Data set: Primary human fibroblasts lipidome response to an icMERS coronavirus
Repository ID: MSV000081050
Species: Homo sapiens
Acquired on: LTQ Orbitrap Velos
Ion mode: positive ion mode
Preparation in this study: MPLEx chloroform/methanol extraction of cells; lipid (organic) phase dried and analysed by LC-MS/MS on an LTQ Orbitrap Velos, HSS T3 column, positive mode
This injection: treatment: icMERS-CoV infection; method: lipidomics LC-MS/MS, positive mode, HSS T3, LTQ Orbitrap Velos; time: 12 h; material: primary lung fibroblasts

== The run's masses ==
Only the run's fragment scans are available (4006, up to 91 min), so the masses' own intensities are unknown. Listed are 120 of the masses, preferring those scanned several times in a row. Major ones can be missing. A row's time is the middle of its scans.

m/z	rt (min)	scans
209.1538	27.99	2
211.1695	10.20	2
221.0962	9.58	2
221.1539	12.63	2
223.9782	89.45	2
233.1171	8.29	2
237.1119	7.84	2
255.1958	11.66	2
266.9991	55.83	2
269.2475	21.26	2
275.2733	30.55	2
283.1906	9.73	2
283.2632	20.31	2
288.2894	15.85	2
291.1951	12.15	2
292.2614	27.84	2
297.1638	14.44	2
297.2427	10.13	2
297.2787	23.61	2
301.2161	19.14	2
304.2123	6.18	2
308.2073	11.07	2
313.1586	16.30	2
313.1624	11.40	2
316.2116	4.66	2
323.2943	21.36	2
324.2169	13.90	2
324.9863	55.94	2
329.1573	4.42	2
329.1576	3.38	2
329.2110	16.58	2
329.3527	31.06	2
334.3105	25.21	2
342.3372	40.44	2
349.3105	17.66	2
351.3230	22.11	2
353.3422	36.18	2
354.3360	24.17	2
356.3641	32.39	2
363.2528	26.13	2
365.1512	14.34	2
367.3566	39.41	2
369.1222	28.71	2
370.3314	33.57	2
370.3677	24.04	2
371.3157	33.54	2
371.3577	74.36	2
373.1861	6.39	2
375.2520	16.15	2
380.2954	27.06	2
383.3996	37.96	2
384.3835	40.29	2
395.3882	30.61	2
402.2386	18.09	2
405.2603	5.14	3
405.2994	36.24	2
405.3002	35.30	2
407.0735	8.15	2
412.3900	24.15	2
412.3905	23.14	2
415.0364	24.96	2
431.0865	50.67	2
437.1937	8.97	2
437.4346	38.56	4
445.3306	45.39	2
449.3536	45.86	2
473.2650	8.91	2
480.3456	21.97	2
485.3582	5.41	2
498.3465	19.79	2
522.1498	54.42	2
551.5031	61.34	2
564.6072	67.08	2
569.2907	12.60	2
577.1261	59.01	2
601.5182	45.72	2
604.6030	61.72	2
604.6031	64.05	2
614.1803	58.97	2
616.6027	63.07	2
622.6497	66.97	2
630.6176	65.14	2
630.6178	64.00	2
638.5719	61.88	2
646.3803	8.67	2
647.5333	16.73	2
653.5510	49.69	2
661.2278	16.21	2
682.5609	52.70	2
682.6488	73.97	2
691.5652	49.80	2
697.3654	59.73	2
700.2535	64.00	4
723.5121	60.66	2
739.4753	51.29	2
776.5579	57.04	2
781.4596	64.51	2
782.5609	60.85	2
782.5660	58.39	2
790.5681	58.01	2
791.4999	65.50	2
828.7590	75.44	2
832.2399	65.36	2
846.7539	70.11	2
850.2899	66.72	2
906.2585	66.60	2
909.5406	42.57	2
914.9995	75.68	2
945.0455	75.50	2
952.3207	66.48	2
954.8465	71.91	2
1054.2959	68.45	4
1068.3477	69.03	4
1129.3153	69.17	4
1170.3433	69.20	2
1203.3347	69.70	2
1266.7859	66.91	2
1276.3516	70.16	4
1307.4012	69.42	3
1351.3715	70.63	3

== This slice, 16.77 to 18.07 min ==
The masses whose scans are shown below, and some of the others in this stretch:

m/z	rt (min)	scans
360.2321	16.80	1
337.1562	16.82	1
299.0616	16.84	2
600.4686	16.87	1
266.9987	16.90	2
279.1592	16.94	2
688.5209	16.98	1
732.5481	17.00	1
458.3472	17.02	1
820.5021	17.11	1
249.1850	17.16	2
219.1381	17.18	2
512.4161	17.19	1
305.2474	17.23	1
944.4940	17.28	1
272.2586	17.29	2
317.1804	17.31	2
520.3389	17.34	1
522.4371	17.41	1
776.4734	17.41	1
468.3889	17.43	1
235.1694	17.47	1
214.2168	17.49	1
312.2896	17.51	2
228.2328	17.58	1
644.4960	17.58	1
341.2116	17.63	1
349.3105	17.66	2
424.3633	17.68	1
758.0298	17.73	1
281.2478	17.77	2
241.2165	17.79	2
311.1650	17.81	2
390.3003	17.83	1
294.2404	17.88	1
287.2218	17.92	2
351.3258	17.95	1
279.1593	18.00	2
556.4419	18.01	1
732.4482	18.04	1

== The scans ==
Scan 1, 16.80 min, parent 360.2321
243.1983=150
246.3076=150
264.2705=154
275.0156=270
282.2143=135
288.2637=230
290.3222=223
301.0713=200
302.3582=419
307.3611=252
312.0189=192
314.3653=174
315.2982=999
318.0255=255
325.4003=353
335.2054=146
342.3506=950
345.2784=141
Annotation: No formula scored well. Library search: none.

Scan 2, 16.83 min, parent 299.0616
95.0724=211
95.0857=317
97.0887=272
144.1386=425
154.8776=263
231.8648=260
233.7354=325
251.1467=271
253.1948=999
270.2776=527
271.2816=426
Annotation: Low-mass fragments fit 95.0857 C7H11+. No formula scored well. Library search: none.

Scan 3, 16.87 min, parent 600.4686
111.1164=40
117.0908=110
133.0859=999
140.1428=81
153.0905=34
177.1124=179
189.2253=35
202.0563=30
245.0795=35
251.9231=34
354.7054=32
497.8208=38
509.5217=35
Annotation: [M+NH4]+ of C30H62O10; probably Polidocanol, CCCCCCCCCCCCOCCOCCOCCOCCOCCOCCOCCOCCOCCO or a near isomer. Likely class: Organooxygen compounds.
Peak formulas, by exact mass:
117.0908 C6H13O2+
133.0859 C6H13O3+
177.1124 C8H17O4+

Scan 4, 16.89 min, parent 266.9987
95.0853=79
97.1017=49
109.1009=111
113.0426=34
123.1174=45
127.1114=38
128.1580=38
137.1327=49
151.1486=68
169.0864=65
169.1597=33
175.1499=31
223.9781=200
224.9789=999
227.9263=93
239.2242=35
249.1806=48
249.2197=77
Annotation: No formula scored well. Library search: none.

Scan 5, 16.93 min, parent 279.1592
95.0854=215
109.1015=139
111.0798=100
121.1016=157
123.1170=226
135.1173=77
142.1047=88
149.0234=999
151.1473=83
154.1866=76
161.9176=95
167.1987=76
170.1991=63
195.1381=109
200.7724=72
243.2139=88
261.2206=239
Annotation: Likely formula C16H22O4 ([M+H]+, ion C16H23O4+). Likely class: Benzene and substituted derivatives.
Chance of each structure for C16H22O4 [M+H]+:
Dibutyl phthalate, CCCCOC(=O)c1ccccc1C(=O)OCCCC 13%
something else 87%
Peak formulas, by exact mass:
95.0854 C7H11+
109.1015 C8H13+
111.0798 C7H11O+
121.1016 C9H13+
123.1170 C9H15+
135.1173 C10H15+
149.0234 C8H5O3+
151.1473 C11H19+
195.1381 C12H19O2+

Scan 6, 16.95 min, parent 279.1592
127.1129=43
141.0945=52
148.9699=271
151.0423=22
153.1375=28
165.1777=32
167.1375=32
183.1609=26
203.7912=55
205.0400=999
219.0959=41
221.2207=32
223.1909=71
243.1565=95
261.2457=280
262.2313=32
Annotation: Composition C16H23O4+; not identified further. A better scan would help confirm this. Some main peaks are unassigned, so the spectrum may be mixed.

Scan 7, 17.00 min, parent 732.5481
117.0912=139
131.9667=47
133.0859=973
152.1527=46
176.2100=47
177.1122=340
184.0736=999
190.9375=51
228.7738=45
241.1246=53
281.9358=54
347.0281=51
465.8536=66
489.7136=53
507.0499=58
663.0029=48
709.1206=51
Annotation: Low-mass fragments fit 133.0859 C6H13O3+, 117.0912 C6H13O2+. Often a marker: 133.0859 (polyethylene glycol unit); isomers are possible. No formula scored well. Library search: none.

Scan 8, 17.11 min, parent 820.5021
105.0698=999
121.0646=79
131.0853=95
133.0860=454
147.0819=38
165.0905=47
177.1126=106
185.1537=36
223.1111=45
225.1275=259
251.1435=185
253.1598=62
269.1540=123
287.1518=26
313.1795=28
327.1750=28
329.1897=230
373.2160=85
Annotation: Low-mass fragments fit 133.0860 C6H13O3+, 131.0853 C10H11+, 121.0646 C8H9O+, 105.0698 C8H9+. Often a marker: 133.0860 (polyethylene glycol unit); isomers are possible. No formula scored well. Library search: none.

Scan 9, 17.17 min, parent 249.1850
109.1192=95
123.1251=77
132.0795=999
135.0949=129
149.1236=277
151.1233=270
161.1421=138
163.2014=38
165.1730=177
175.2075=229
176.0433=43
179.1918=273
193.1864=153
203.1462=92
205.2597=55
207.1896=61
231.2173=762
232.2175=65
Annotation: Composition C16H25O2+; not identified further. A better scan would help confirm this. Some main peaks are unassigned, so the spectrum may be mixed.

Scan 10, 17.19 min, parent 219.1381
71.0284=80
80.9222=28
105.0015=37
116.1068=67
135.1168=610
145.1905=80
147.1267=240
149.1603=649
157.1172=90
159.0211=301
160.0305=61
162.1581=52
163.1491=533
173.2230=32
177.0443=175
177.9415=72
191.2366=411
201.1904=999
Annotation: Composition C14H19O2+; not identified further. A better scan would help confirm this. Some main peaks are unassigned, so the spectrum may be mixed.

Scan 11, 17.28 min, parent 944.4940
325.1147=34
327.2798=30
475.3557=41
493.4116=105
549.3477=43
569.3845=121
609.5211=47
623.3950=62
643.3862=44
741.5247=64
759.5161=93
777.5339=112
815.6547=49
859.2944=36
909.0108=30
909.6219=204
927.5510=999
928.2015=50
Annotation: Ion formula probably C57H70NO11+. A better scan would help confirm this. Some main peaks are unassigned, so the spectrum may be mixed.

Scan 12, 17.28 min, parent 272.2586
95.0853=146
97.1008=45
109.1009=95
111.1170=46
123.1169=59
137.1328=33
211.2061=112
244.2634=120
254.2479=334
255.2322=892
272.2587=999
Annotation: Likely formula C16H33NO2 ([M+H]+, ion C16H34NO2+). Likely class: Organonitrogen compounds.
Peak formulas, by exact mass:
95.0853 C7H11+
97.1008 C7H13+
109.1009 C8H13+
111.1170 C8H15+
123.1169 C9H15+
211.2061 C14H27O+
244.2634 C15H34NO+
254.2479 C16H32NO+
255.2322 C16H31O2+
272.2587 precursor

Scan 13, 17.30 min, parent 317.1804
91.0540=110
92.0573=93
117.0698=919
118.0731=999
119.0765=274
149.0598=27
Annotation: Low-mass fragments fit 117.0698 C9H9+, 91.0540 C7H7+. No formula scored well. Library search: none.

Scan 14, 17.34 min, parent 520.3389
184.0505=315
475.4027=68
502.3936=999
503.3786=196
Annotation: Composition C26H51NO7P+; not identified further. A better scan would help confirm this. Some main peaks are unassigned, so the spectrum may be mixed.

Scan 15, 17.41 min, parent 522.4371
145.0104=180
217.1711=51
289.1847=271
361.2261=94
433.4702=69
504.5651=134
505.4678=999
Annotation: Ion formula probably C28H60NO7+. This ion alone may not settle the call. Some main peaks are unassigned, so the spectrum may be mixed.

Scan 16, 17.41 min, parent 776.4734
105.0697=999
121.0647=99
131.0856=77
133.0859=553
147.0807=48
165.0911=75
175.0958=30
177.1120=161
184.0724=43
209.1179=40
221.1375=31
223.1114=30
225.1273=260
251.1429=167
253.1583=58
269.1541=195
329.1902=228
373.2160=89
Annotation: Low-mass fragments fit 133.0859 C6H13O3+, 131.0856 C10H11+, 121.0647 C8H9O+, 105.0697 C8H9+. Often a marker: 133.0859 (polyethylene glycol unit); isomers are possible. No formula scored well. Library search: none.

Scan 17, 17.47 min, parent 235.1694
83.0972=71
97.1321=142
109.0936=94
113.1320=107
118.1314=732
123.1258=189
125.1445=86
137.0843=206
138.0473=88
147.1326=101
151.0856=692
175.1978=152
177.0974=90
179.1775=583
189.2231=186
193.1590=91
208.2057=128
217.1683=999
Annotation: Composition C15H23O2+; not identified further. A better scan would help confirm this. Some main peaks are unassigned, so the spectrum may be mixed.

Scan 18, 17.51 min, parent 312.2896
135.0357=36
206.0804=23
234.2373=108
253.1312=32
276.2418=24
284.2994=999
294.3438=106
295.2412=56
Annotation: Composition C19H38NO2+; not identified further. Some main peaks are unassigned, so the spectrum may be mixed.

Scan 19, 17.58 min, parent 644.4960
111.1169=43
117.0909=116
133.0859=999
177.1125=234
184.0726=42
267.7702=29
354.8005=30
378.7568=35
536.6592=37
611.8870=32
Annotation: Tentatively CCCCCCCCCCCCOCCOCCOCCOCCOCCOCCOCCOCCOCCOCCO or a related isomer (C32H66O11, [M+NH4]+). Likely class: Organooxygen compounds.
Peak formulas, by exact mass:
111.1169 C8H15+
117.0909 C6H13O2+
133.0859 C6H13O3+
177.1125 C8H17O4+

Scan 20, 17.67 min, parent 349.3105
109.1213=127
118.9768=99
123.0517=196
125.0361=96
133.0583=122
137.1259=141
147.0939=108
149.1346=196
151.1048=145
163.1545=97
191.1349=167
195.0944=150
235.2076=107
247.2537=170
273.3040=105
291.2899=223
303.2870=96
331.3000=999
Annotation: Ion formula probably C23H41O2+. Some main peaks are unassigned, so the spectrum may be mixed.

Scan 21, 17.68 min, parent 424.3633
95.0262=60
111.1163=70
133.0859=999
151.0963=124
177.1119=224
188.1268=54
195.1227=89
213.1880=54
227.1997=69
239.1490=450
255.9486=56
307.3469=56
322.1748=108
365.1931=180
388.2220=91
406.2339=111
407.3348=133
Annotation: [M+NH4]+ of C22H46O6; probably Laureth-5, CCCCCCCCCCCCOCCOCCOCCOCCOCCO or a near isomer. Likely class: Organooxygen compounds.
Chance of each structure for C22H46O6 [M+NH4]+:
Laureth-5, CCCCCCCCCCCCOCCOCCOCCOCCOCCO 39%
something else 61%
Peak formulas, by exact mass:
111.1163 C8H15+
151.0963 C6H15O4+
195.1227 C8H19O5+
227.1997 C14H27O2+
239.1490 C10H23O6+
407.3348 C22H47O6+

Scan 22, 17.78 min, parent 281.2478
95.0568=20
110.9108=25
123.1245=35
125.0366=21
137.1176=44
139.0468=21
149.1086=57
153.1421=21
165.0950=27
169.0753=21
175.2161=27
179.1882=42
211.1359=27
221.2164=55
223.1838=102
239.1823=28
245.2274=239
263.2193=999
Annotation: Composition C18H33O2+; not identified further. A better scan would help confirm this. Some main peaks are unassigned, so the spectrum may be mixed.

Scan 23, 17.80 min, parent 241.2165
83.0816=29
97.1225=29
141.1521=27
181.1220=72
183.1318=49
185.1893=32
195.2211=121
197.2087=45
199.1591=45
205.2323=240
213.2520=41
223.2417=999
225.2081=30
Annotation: Composition C15H29O2+; not identified further. A better scan would help confirm this. Some main peaks are unassigned, so the spectrum may be mixed.

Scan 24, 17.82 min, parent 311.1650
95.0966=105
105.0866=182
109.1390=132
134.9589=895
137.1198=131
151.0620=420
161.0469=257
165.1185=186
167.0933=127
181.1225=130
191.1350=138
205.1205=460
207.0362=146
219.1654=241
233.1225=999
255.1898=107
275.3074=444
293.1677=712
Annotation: Composition C20H23O3+; not identified further. A better scan would help confirm this. Some main peaks are unassigned, so the spectrum may be mixed.

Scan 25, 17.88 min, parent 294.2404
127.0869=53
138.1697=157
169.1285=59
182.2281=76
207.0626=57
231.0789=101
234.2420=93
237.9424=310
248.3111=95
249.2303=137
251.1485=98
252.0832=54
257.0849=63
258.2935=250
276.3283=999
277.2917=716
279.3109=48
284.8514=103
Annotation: Composition C16H33NNaO2+; not identified further. This ion alone may not settle the call. Some main peaks are unassigned, so the spectrum may be mixed.

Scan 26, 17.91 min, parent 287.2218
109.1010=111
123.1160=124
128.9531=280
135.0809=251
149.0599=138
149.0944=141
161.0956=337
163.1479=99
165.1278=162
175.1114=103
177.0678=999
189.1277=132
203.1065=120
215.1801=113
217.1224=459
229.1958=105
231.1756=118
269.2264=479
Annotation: Ion formula probably C16H31O4+. A better scan would help confirm this.

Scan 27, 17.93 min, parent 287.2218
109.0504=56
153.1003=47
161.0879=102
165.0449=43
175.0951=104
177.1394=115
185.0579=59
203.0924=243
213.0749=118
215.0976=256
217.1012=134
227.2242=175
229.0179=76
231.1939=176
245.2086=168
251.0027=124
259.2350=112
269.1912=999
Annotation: Ion formula probably C16H31O4+. A better scan would help confirm this. Some main peaks are unassigned, so the spectrum may be mixed.

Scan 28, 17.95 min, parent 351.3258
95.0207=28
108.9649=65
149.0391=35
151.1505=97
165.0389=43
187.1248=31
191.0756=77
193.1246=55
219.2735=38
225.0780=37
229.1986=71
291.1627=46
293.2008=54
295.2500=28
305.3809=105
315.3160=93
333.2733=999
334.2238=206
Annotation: Ion formula probably C23H43O2+. A better scan would help confirm this. Some main peaks are unassigned, so the spectrum may be mixed.

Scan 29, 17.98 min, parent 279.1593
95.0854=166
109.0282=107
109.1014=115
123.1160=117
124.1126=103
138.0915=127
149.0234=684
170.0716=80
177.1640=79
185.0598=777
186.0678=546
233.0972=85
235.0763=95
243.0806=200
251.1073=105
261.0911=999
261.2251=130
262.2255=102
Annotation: Ion formula probably C16H23O4+.

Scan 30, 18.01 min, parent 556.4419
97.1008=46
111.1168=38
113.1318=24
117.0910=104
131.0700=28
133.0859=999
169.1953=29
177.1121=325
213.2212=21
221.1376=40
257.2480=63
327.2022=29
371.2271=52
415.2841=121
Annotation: Tentatively Octaethylene glycol monododecyl ether, CCCCCCCCCCCCOCCOCCOCCOCCOCCOCCOCCOCCO or a related isomer (C28H58O9, [M+NH4]+). Likely class: Organooxygen compounds.
Peak formulas, by exact mass:
97.1008 C7H13+
117.0910 C6H13O2+
133.0859 C6H13O3+
177.1121 C8H17O4+
221.1376 C10H21O5+
257.2480 C16H33O2+
371.2271 C16H35O9+

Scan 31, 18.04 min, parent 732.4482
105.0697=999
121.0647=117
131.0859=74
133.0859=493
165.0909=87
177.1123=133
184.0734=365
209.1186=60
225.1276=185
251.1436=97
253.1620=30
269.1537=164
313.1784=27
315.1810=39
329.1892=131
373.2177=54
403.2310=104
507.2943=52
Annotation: Low-mass fragments fit 133.0859 C6H13O3+, 131.0859 C10H11+, 121.0647 C8H9O+, 105.0697 C8H9+. Often a marker: 133.0859 (polyethylene glycol unit); isomers are possible. No formula scored well. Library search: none.

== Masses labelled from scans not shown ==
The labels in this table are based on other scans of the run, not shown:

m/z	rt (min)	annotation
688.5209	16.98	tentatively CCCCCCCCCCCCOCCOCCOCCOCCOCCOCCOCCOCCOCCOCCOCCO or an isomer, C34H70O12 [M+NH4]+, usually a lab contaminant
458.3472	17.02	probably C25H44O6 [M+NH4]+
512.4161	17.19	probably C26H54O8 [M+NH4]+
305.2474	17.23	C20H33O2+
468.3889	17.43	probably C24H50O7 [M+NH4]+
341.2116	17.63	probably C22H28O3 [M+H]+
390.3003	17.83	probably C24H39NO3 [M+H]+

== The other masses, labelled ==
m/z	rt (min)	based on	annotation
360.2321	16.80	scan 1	unknown
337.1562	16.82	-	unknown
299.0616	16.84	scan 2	unknown
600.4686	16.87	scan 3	likely Polidocanol or an isomer, C30H62O10 [M+NH4]+, usually a lab contaminant
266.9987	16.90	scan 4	unknown
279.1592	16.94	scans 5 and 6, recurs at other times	probably C16H22O4 [M+H]+ (perhaps background, or a peak's tail)
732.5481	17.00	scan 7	unknown
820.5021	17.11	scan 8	unknown
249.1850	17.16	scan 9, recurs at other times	probably C16H25O2+ (the spectrum may be mixed) (perhaps background, or a peak's tail)
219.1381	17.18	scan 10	probably C14H19O2+ (the spectrum may be mixed)
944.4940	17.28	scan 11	tentatively C57H70NO11+ (the spectrum may be mixed)
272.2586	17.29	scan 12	probably C16H33NO2 [M+H]+
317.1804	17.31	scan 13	unknown
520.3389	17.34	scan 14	probably C26H51NO7P+ (the spectrum may be mixed)
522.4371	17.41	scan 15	tentatively C28H60NO7+ (the spectrum may be mixed)
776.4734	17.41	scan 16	unknown
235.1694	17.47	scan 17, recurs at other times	probably C15H23O2+ (the spectrum may be mixed) (perhaps background, or a peak's tail)
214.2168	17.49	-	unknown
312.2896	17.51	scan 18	probably C19H38NO2+ (the spectrum may be mixed)
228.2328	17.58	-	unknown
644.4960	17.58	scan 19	tentatively CCCCCCCCCCCCOCCOCCOCCOCCOCCOCCOCCOCCOCCOCCO or an isomer, C32H66O11 [M+NH4]+, usually a lab contaminant
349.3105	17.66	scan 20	tentatively C23H41O2+ (the spectrum may be mixed)
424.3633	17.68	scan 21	likely Laureth-5 or an isomer, C22H46O6 [M+NH4]+, usually a lab contaminant
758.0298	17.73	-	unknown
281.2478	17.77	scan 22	probably C18H33O2+ (the spectrum may be mixed)
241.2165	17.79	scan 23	probably C15H29O2+ (the spectrum may be mixed)
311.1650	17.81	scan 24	probably C20H23O3+ (the spectrum may be mixed)
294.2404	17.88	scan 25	probably C16H33NNaO2+ (the spectrum may be mixed)
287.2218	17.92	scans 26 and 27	tentatively C16H31O4+
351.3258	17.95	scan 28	tentatively C23H43O2+ (the spectrum may be mixed)
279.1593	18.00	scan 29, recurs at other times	tentatively C16H23O4+ (perhaps background, or a peak's tail)
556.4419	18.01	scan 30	tentatively Octaethylene glycol monododecyl ether or an isomer, C28H58O9 [M+NH4]+, usually a lab contaminant
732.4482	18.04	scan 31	unknown